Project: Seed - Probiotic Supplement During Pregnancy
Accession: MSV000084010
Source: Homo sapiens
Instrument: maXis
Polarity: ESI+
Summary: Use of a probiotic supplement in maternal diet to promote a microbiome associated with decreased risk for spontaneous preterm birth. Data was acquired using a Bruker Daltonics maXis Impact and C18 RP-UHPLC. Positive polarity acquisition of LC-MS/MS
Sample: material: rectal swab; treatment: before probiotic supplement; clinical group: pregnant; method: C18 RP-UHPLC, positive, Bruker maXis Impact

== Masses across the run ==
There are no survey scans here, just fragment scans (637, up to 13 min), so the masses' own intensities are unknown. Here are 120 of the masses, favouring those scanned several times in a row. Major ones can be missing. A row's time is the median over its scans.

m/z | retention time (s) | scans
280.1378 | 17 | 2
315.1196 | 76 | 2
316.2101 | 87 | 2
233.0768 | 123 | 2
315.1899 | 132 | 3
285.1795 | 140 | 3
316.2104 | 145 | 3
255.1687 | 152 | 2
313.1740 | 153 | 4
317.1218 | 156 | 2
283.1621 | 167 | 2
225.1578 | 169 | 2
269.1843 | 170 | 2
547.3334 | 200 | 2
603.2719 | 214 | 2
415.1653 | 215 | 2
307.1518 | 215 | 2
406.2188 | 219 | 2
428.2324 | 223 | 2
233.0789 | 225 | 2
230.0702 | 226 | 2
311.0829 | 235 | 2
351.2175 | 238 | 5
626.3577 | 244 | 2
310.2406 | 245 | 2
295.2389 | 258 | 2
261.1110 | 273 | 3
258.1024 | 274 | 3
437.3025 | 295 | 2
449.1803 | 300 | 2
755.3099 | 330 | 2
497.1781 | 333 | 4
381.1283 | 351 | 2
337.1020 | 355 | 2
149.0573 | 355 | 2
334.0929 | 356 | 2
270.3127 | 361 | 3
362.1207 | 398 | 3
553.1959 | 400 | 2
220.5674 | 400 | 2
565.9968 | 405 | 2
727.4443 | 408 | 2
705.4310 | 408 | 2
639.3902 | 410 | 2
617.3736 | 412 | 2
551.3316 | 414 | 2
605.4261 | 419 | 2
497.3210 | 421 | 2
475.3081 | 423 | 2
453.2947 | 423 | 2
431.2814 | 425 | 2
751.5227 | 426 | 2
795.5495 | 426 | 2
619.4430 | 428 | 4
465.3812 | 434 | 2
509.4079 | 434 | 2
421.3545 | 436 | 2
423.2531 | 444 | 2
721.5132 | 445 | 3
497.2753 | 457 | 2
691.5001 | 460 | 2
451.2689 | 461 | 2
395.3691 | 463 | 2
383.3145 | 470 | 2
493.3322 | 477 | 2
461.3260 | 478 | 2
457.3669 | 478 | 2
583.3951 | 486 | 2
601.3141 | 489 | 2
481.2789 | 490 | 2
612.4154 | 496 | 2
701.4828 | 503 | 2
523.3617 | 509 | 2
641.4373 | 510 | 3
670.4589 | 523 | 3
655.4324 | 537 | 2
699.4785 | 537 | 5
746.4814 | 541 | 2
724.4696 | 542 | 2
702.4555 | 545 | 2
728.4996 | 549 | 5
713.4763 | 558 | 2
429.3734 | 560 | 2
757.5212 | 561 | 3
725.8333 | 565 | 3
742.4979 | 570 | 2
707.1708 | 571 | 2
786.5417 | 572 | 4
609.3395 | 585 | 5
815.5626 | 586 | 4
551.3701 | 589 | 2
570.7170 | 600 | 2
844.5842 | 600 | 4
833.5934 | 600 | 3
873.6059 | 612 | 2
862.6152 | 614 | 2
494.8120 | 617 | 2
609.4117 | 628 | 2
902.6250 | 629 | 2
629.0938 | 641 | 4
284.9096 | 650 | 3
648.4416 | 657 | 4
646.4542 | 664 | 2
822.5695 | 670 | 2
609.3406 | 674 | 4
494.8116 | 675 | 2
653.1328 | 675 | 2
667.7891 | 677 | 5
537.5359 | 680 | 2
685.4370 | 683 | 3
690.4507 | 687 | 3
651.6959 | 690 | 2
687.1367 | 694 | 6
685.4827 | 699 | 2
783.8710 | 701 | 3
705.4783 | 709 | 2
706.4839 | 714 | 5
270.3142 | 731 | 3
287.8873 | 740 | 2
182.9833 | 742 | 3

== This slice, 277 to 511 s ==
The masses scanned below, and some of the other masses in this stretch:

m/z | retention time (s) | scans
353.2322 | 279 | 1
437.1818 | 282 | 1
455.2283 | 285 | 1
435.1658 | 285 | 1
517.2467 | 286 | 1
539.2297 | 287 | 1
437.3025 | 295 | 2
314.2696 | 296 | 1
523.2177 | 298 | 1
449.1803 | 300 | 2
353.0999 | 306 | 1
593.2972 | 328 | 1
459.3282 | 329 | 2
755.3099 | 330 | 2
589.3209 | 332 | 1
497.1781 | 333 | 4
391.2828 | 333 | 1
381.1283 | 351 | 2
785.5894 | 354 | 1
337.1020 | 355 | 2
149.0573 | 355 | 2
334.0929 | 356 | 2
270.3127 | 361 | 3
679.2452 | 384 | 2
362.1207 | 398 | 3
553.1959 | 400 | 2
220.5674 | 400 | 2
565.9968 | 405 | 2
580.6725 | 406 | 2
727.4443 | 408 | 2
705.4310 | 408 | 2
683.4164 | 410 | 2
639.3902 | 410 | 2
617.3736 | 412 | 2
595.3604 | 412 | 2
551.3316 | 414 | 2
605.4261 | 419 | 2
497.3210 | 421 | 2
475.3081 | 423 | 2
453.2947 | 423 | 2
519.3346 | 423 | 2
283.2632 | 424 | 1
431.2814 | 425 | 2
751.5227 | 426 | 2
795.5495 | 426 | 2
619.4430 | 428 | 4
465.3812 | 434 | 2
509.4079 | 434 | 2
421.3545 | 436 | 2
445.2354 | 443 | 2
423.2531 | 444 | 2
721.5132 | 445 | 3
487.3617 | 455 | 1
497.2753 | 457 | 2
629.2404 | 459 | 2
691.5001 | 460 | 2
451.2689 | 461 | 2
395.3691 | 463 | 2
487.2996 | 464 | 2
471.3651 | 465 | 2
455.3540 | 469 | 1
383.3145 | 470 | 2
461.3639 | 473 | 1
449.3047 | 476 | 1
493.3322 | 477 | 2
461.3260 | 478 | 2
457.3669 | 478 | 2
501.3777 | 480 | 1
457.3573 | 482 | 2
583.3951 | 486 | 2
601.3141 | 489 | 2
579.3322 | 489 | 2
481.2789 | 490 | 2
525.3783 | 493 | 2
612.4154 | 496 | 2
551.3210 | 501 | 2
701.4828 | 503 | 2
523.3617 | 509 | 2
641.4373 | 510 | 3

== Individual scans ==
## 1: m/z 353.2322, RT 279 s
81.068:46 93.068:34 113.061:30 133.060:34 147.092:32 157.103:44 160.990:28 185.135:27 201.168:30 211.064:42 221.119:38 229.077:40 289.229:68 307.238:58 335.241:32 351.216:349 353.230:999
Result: Best ion formula, uncertain: C18H34NaO5+. This scan alone may not settle the call.

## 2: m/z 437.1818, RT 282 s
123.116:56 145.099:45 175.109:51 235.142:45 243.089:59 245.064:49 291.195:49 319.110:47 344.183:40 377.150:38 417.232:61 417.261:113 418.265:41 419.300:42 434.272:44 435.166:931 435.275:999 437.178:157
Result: Likely formula C20H30O9 ([M+Na]+, ion C20H30NaO9+).

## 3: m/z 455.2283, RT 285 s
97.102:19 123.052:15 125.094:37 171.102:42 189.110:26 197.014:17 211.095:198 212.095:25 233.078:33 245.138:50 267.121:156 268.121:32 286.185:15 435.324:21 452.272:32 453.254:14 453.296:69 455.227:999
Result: Best ion formula, uncertain: C21H36NaO9+.
Peak assignments:
- 455.227 precursor
- 171.102 C9H15O3+
- 125.094 C6H14NaO+
- 97.102 C7H13+

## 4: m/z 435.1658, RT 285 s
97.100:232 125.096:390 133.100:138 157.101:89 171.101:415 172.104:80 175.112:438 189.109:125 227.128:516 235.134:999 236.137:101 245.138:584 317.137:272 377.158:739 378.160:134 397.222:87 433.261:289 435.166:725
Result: Best ion formula, uncertain: C20H28NaO9+. This scan alone may not settle the call. Confidence 0.67.
Peak assignments:
- 435.166 precursor
- 235.134 C14H19O3+
- 157.101 C12H13+
- 97.100 C7H13+

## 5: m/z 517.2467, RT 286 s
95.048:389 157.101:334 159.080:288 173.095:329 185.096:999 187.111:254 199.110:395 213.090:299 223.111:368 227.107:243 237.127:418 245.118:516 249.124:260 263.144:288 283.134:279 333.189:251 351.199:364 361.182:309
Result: Likely formula C28H36O9 ([M+H]+, ion C28H37O9+). Confidence 0.94.
Peak assignments:
- 283.134 C18H19O3+
- 263.144 C19H19O+
- 245.118 C15H17O3+
- 237.127 C17H17O+
- 227.107 C15H15O2+
- 223.111 C16H15O+
- 213.090 C14H13O2+
- 199.110 C14H15O+
- 187.111 C13H15O+
- 185.096 C13H13O+
- 173.095 C12H13O+
- 159.080 C11H11O+
- 157.101 C12H13+
- 95.048 C6H7O+

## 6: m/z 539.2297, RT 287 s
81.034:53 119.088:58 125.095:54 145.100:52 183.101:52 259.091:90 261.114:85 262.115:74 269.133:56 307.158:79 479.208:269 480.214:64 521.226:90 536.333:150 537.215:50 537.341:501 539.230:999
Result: Appears at about the same time as scan 5, and together they fit one molecule, C28H36O9, as [M+H]+ there and [M+Na]+ here. The ion is then C28H36NaO9+.

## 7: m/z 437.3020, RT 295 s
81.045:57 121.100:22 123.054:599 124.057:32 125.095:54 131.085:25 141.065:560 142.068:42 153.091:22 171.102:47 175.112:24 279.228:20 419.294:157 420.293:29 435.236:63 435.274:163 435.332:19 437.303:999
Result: Likely formula C24H40N2O5 ([M+H]+, ion C24H41N2O5+). This scan alone may not settle the call. Confidence 0.72.
Peak assignments:
- 437.303 precursor
- 419.294 C24H39N2O4+ (loss of H2O)
- 175.112 C12H15O+
- 171.102 C9H15O3+
- 141.065 C6H9N2O2+
- 131.085 C10H11+
- 125.095 C8H13O+
- 123.054 C6H7N2O+
- 81.045 C4H5N2+

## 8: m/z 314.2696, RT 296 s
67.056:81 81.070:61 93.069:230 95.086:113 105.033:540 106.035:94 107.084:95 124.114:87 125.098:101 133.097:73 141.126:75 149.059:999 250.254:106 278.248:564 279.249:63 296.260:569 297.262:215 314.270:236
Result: Likely formula C18H35NO3 ([M+H]+, ion C18H36NO3+). Confidence 0.83.
Peak assignments:
- 314.270 precursor
- 296.260 C18H34NO2+ (loss of H2O)
- 278.248 C18H32NO+ (loss of 2 H2O)
- 250.254 C17H32N+ (loss of CH2O2 + H2O)
- 141.126 C9H17O+ (loss of C9H19NO2)
- 125.098 C8H13O+ (loss of C10H23NO2)
- 107.084 C8H11+
- 105.033 C7H5O+
- 95.086 C7H11+
- 93.069 C7H9+
- 81.070 C6H9+
- 67.056 C5H7+

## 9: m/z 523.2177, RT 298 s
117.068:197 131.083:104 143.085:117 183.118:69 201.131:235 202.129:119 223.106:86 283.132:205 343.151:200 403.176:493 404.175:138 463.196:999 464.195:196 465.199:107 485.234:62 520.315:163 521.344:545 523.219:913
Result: Likely formula C24H36O11 ([M+Na]+, ion C24H36NaO11+). Confidence 0.88.
Peak assignments:
- 523.219 precursor
- 343.151 C18H24NaO5+ (loss of C6H12O6)
- 183.118 C14H15+

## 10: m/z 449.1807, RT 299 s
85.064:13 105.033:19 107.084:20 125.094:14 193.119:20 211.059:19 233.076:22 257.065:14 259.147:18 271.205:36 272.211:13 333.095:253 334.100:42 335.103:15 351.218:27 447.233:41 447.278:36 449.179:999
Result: Best ion formula, uncertain: C21H30NaO9+. This scan alone may not settle the call. Confidence 0.72.
Peak assignments:
- 449.179 precursor
- 333.095 C15H18NaO7+ (loss of C6H12O2)
- 233.076 C11H14NaO4+
- 193.119 C10H18NaO2+
- 125.094 C6H14NaO+
- 85.064 C5H9O+

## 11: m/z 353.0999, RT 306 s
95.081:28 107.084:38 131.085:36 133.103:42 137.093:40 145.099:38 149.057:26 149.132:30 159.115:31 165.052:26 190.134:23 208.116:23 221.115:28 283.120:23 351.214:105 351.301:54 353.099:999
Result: Best ion formula, uncertain: C18H18NaO6+. This scan alone may not settle the call.

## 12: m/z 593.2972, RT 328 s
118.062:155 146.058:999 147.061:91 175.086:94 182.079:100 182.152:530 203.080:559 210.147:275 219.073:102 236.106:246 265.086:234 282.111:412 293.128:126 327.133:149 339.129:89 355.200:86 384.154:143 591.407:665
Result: Best ion formula, uncertain: C32H41N4O7+. Confidence 0.87.
Peak assignments:
- 384.154 C20H22N3O5+
- 339.129 C14H19N4O6+
- 219.073 C6H11N4O5+
- 175.086 C10H11N2O+
- 118.062 C3H8N3O2+

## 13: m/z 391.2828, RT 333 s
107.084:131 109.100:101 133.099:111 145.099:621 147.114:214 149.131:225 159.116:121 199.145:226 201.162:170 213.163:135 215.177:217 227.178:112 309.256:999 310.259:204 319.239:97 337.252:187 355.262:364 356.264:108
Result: [M+H]+, C24H38O4, CC(CCC(=O)O)C1CCC2C3CCC4CC(O)CCC4(C)C3CC(=O)C12C, 12-Ketolithocholic acid [level 2]. Compound class: Lipids and lipid-like molecules > Steroids and steroid derivatives.
Peak assignments:
- 355.262 C24H35O2+ (loss of 2 H2O)
- 337.252 C24H33O+ (loss of 3 H2O)
- 309.256 C23H33+
- 227.178 C17H23+ (loss of C7H16O4)
- 215.177 C16H23+ (loss of C8H16O4)
- 213.163 C16H21+ (loss of C8H18O4)
- 201.162 C15H21+ (loss of C9H18O4)
- 159.116 C12H15+
- 109.100 C8H13+

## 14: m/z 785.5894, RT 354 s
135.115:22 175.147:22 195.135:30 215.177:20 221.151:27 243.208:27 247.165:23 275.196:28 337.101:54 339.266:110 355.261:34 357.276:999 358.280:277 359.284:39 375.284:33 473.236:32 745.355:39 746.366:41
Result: Composition C48H81O8+; not identified further. Confidence 1.00. Class: Steroids and steroid derivatives.
Peak assignments:
- 357.276 C24H37O2+
- 339.266 C24H35O+

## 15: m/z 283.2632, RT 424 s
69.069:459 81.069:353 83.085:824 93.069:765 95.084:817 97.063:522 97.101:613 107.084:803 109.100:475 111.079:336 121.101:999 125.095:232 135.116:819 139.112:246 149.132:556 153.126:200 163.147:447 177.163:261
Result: Likely formula C18H34O2 ([M+H]+, ion C18H35O2+). Confidence 0.86. Class: Fatty Acyls.
Peak assignments:
- 153.126 C10H17O+ (loss of C8H18O)
- 149.132 C11H17+
- 139.112 C9H15O+ (loss of C9H20O)
- 135.116 C10H15+
- 125.095 C8H13O+ (loss of C10H22O)
- 121.101 C9H13+
- 111.079 C7H11O+ (loss of C11H24O)
- 109.100 C8H13+ (loss of C10H22O2)
- 107.084 C8H11+
- 97.101 C7H13+ (loss of C11H22O2)
- 97.063 C6H9O+ (loss of C12H26O)
- 95.084 C7H11+ (loss of C11H24O2)
- 93.069 C7H9+
- 83.085 C6H11+
- 81.069 C6H9+
- 69.069 C5H9+

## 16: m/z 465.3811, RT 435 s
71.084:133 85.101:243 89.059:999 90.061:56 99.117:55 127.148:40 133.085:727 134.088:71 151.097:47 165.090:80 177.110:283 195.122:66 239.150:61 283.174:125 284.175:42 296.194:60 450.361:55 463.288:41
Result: Likely formula C25H52O7 ([M+H]+, ion C25H53O7+). Confidence 0.96. Class: Organooxygen compounds.
Peak assignments:
- 283.174 C12H27O7+ (loss of C13H26)
- 239.150 C10H23O6+
- 195.122 C8H19O5+
- 165.090 C10H13O2+
- 151.097 C6H15O4+
- 127.148 C9H19+
- 99.117 C7H15+
- 85.101 C6H13+
- 71.084 C5H11+

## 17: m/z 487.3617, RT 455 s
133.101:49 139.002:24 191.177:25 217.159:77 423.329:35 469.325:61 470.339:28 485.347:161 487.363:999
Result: Precursor loses NH3 to 470.339. Formula candidates: C28H47N4O3+ 0.26.

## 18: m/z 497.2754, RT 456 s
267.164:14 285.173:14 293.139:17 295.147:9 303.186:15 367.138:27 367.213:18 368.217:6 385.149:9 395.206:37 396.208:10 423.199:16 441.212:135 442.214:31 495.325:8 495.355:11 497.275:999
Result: Composition C28H43NaO4P+; not identified further. This ion alone may not settle the call.

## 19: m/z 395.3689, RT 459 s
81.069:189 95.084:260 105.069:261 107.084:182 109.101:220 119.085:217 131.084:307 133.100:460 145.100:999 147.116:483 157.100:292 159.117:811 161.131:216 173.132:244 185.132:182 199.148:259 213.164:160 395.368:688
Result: Best ion formula, uncertain: C29H47+. Confidence 0.88. Class: Steroids and steroid derivatives.
Peak assignments:
- 395.368 precursor
- 213.164 C16H21+ (loss of C13H26)
- 199.148 C15H19+ (loss of C14H28)
- 185.132 C14H17+
- 173.132 C13H17+
- 161.131 C12H17+
- 159.117 C12H15+
- 157.100 C12H13+
- 147.116 C11H15+
- 145.100 C11H13+
- 133.100 C10H13+
- 131.084 C10H11+
- 119.085 C9H11+
- 109.101 C8H13+
- 107.084 C8H11+
- 105.069 C8H9+
- 95.084 C7H11+
- 81.069 C6H9+
Candidates, with the chance of each:
- 19% Ikshusterol, CCC(CCC(C)C1CCC2C3C(O)C=C4CC(O)CCC4(C)C3CCC12C)C(C)C as [M+H-2H2O]+
- 4% Stigmast-4-ene-3,6-diol, CCC(CCC(C)C1CCC2C3CC(O)C4=CC(O)CCC4(C)C3CCC12C)C(C)C as [M+H-2H2O]+
- 4% CCC(CCC(C)C1CCC2C3C=CC4=CC=CCC4(C)C3CCC12C)C(C)C as [M+H]+
- 73% none of these

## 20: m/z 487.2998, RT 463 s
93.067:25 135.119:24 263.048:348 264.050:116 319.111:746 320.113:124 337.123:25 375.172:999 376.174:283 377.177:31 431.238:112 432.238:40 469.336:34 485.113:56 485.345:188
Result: [M+H]+ of C29H43O4P; best candidate, uncertain: CC(C)(C)c1cc2c(c(C(C)(C)C)c1)OP(=O)(O)Oc1c(cc(C(C)(C)C)cc1C(C)(C)C)C2. Confidence 0.58. Class: Organic phosphoric acids and derivatives.
Peak assignments:
- 431.238 C25H36O4P+ (loss of C4H8)
- 375.172 C21H28O4P+ (loss of C8H16)
- 319.111 C17H20O4P+ (loss of C12H24)
Candidates for C29H43O4P [M+H]+, with the chance of each:
- 58% CC(C)(C)c1cc2c(c(C(C)(C)C)c1)OP(=O)(O)Oc1c(cc(C(C)(C)C)cc1C(C)(C)C)C2
- 42% none of these

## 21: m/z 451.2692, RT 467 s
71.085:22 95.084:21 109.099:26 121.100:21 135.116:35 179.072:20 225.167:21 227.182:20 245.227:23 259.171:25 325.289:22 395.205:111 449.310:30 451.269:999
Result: [M+H]+ of C25H38O7; best candidate, uncertain: Laserpitin, CC=C(C)C(=O)OC1CC(C)(O)C(=O)C(OC(=O)C(C)=CC)C2(C)CCC(O)(C(C)C)C12. This scan alone may not settle the call. Confidence 0.57.
Peak assignments:
- 451.269 precursor
- 395.205 C21H31O7+ (loss of C4H8)
- 259.171 C17H23O2+ (loss of C8H16O5)
- 245.227 C18H29+
- 227.182 C17H23+
- 179.072 C10H11O3+
- 135.116 C10H15+
- 121.100 C9H13+
- 95.084 C7H11+
- 71.085 C5H11+
Candidates for C25H38O7 [M+H]+, with the chance of each:
- 57% Laserpitin, CC=C(C)C(=O)OC1CC(C)(O)C(=O)C(OC(=O)C(C)=CC)C2(C)CCC(O)(C(C)C)C12
- 43% none of these

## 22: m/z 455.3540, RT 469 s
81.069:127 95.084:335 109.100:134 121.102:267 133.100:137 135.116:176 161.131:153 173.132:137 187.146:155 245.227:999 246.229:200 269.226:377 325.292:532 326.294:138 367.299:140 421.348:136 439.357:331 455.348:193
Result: Composition C30H47O3+; not identified further. Confidence 0.94.
Peak assignments:
- 455.348 precursor
- 367.299 C26H39O+ (loss of C4H8O2)
- 325.292 C24H37+ (loss of C6H10O3)
- 269.226 C20H29+ (loss of C10H18O3)
- 245.227 C18H29+
- 173.132 C13H17+
- 161.131 C12H17+
- 135.116 C10H15+
- 133.100 C10H13+
- 121.102 C9H13+
- 109.100 C8H13+
- 95.084 C7H11+
- 81.069 C6H9+

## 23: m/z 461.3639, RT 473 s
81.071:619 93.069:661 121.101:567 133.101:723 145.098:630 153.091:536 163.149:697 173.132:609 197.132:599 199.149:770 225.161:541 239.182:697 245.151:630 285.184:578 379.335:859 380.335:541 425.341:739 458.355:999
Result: Best ion formula, uncertain: C29H49O4+. Confidence 0.69. Class: Steroids and steroid derivatives.
Peak assignments:
- 425.341 C29H45O2+ (loss of 2 H2O)
- 379.335 C28H43+
- 245.151 C16H21O2+
- 239.182 C18H23+
- 199.149 C15H19+
- 197.132 C15H17+
- 173.132 C13H17+
- 163.149 C12H19+
- 153.091 C9H13O2+
- 133.101 C10H13+
- 121.101 C9H13+
- 93.069 C7H9+
- 81.071 C6H9+
Candidates for C29H48O4 [M+H]+, with the chance of each:
- 24% Lexacalcitol, C=C1C(=CC=C2CCCC3(C)C2CCC3C(C)OCCCC(O)(CC)CC)CC(O)CC1O
- 76% none of these

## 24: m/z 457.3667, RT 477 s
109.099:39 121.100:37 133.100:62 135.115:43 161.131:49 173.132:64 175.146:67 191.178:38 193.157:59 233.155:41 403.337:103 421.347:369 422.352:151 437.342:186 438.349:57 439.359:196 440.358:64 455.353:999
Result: Best ion formula, uncertain: C30H49O3+. This scan alone may not settle the call.

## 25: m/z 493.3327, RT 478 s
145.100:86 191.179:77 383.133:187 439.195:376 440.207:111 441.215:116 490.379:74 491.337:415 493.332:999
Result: Best ion formula, uncertain: C30H46NaO4+. This ion alone may not settle the call.

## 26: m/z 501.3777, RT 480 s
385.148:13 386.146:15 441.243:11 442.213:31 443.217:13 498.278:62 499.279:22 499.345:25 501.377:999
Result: Best ion formula, uncertain: C28H53O7+. This ion alone may not settle the call.

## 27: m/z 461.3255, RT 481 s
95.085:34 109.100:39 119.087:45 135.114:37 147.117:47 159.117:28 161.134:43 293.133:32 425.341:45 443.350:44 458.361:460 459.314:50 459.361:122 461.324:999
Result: Best ion formula, uncertain: C28H45O5+. The call may need more than this one scan.

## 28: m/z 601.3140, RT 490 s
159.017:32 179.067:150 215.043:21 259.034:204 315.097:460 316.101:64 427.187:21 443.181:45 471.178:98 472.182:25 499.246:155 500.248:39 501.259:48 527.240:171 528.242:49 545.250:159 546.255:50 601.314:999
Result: Likely formula C28H51O10P ([M+Na]+, ion C28H51NaO10P+). This scan alone may not settle the call. Confidence 0.75.
Peak assignments:
- 601.314 precursor
- 545.250 C24H43NaO10P+ (loss of C4H8)
- 527.240 C24H41NaO9P+ (loss of C4H10O)
- 471.178 C20H33NaO9P+ (loss of C8H18O)
- 443.181 C19H33NaO8P+ (loss of C9H18O2)
- 427.187 C19H33NaO7P+ (loss of C9H18O3)
- 215.043 C7H13NaO4P+
- 179.067 C8H12NaO3+
- 159.017 C4H9NaO3P+

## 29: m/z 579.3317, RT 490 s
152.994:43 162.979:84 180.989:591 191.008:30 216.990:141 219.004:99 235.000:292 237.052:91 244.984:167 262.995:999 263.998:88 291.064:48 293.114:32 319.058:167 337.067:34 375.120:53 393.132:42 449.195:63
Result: Elutes with scan 28, and together they fit one molecule, C28H51O10P, as [M+Na]+ there and [M+H]+ here. That would make the ion C28H52O10P+.
Peak assignments:
- 449.195 C20H34O9P+ (loss of C8H18O)
- 393.132 C16H26O9P+ (loss of C12H26O)
- 244.984 C8H6O7P+
- 237.052 C8H14O6P+
- 235.000 C7H8O7P+
- 219.004 C7H8O6P+
- 216.990 C7H6O6P+
- 180.989 C4H6O6P+
- 162.979 C4H4O5P+
- 152.994 C3H6O5P+
Candidates for C28H51O10P [M+H]+, with the chance of each:
- 11% CCCCOC(=O)CC(C(=O)OCCCC)P(=O)(OCCCC)C(CC(=O)OCCCC)C(=O)OCCCC (in silico)
- 89% none of these

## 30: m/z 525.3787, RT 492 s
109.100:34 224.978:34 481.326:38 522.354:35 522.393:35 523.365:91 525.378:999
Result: Composition C28H54NaO7+; not identified further. This scan alone may not settle the call.

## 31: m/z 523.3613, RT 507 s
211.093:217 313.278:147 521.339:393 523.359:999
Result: Best ion formula, uncertain: C28H52NaO7+. This scan alone may not settle the call.

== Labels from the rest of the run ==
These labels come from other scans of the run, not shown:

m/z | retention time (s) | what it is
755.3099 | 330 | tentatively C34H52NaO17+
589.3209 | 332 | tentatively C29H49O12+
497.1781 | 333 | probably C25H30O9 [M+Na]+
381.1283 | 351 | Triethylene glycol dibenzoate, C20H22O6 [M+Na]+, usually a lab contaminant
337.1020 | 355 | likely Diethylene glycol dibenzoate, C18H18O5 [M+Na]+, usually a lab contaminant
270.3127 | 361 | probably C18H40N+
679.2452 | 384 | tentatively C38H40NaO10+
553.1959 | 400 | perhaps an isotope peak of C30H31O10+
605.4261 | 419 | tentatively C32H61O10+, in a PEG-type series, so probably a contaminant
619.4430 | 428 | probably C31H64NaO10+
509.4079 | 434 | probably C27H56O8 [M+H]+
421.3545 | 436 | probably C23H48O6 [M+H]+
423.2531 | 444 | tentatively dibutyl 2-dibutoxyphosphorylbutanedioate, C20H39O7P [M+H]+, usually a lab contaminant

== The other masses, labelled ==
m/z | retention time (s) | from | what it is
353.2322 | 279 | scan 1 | tentatively C18H34NaO5+
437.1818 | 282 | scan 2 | probably C20H30O9 [M+Na]+
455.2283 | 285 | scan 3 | tentatively C21H36NaO9+
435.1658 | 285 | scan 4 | tentatively C20H28NaO9+
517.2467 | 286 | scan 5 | probably C28H36O9 [M+H]+
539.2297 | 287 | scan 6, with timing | probably [M+Na]+ of the molecule that gives 517.2467 (C28H36O9)
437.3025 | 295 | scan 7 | probably C24H40N2O5 [M+H]+
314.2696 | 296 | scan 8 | probably C18H35NO3 [M+H]+
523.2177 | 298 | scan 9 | probably C24H36O11 [M+Na]+
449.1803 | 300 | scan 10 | tentatively C21H30NaO9+
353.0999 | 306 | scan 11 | tentatively C18H18NaO6+
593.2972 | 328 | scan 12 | tentatively C32H41N4O7+
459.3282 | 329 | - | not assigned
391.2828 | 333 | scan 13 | putatively 12-Ketolithocholic acid, C24H38O4 [M+H]+
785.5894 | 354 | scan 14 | C48H81O8+
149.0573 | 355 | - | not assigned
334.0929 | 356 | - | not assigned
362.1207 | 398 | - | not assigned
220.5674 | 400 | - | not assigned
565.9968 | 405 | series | probably a PEG-type polymer or detergent, one of a series with steps of C2H4O
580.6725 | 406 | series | probably a PEG-type polymer or detergent, one of a series with steps of C2H4O
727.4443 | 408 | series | probably a PEG-type polymer or detergent, one of a series with steps of C2H4O
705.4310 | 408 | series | probably a PEG-type polymer or detergent, one of a series with steps of C2H4O
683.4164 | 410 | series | probably a PEG-type polymer or detergent, one of a series with steps of C2H4O
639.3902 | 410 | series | probably a PEG-type polymer or detergent, one of a series with steps of C2H4O
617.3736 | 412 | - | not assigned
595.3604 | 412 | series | probably a PEG-type polymer or detergent, one of a series with steps of C2H4O
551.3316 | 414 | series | probably a PEG-type polymer or detergent, one of a series with steps of C2H4O
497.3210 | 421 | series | probably a PEG-type polymer or detergent, one of a series with steps of C2H4O
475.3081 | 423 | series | probably a PEG-type polymer or detergent, one of a series with steps of C2H4O
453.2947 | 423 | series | probably a PEG-type polymer or detergent, one of a series with steps of C2H4O
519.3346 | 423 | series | probably a PEG-type polymer or detergent, one of a series with steps of C2H4O
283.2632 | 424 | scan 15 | probably C18H34O2 [M+H]+
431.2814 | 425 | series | probably a PEG-type polymer or detergent, one of a series with steps of C2H4O
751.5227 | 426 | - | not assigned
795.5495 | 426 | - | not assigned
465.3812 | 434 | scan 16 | probably C25H52O7 [M+H]+
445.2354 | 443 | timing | probably [M+Na]+ of the molecule that gives 423.2531 (tentatively dibutyl 2-dibutoxyphosphorylbutanedioate), usually a lab contaminant
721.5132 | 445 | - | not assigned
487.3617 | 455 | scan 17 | not assigned
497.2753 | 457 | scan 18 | probably C28H43NaO4P+
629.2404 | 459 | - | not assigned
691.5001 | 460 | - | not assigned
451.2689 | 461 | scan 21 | tentatively Laserpitin, C25H38O7 [M+H]+
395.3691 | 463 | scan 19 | tentatively C29H47+
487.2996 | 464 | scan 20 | tentatively CC(C)(C)c1cc2c(c(C(C)(C)C)c1)OP(=O)(O)Oc1c(cc(C(C)(C)C)cc1C(C)(C)C)C2, C29H43O4P [M+H]+, usually a lab contaminant
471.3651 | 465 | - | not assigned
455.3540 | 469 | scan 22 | C30H47O3+
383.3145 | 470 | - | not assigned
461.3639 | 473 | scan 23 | tentatively C29H49O4+
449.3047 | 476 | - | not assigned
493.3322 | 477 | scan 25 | tentatively C30H46NaO4+
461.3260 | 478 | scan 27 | tentatively C28H45O5+
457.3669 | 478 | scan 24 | tentatively C30H49O3+
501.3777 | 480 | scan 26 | tentatively C28H53O7+
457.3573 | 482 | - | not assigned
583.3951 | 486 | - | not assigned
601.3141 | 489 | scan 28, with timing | probably [M+Na]+ of the molecule that gives 579.3322 (C28H51O10P)
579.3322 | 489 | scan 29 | probably C28H51O10P [M+H]+
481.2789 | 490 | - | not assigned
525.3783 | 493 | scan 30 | probably C28H54NaO7+
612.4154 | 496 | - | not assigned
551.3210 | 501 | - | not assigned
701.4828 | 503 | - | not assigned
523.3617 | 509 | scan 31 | tentatively C28H52NaO7+
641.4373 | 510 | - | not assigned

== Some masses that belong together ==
- At 286 s, 2 masses probably come from one molecule, C28H36O9: 517.2467 [M+H]+ and 539.2297 [M+Na]+.
- At 444 s, 2 masses probably come from one molecule, tentatively dibutyl 2-dibutoxyphosphorylbutanedioate (C20H39O7P), usually a lab contaminant: 423.2531 [M+H]+ and 445.2354 [M+Na]+.
- At 489 s, 2 masses probably come from one molecule, C28H51O10P: 579.3322 [M+H]+ and 601.3141 [M+Na]+.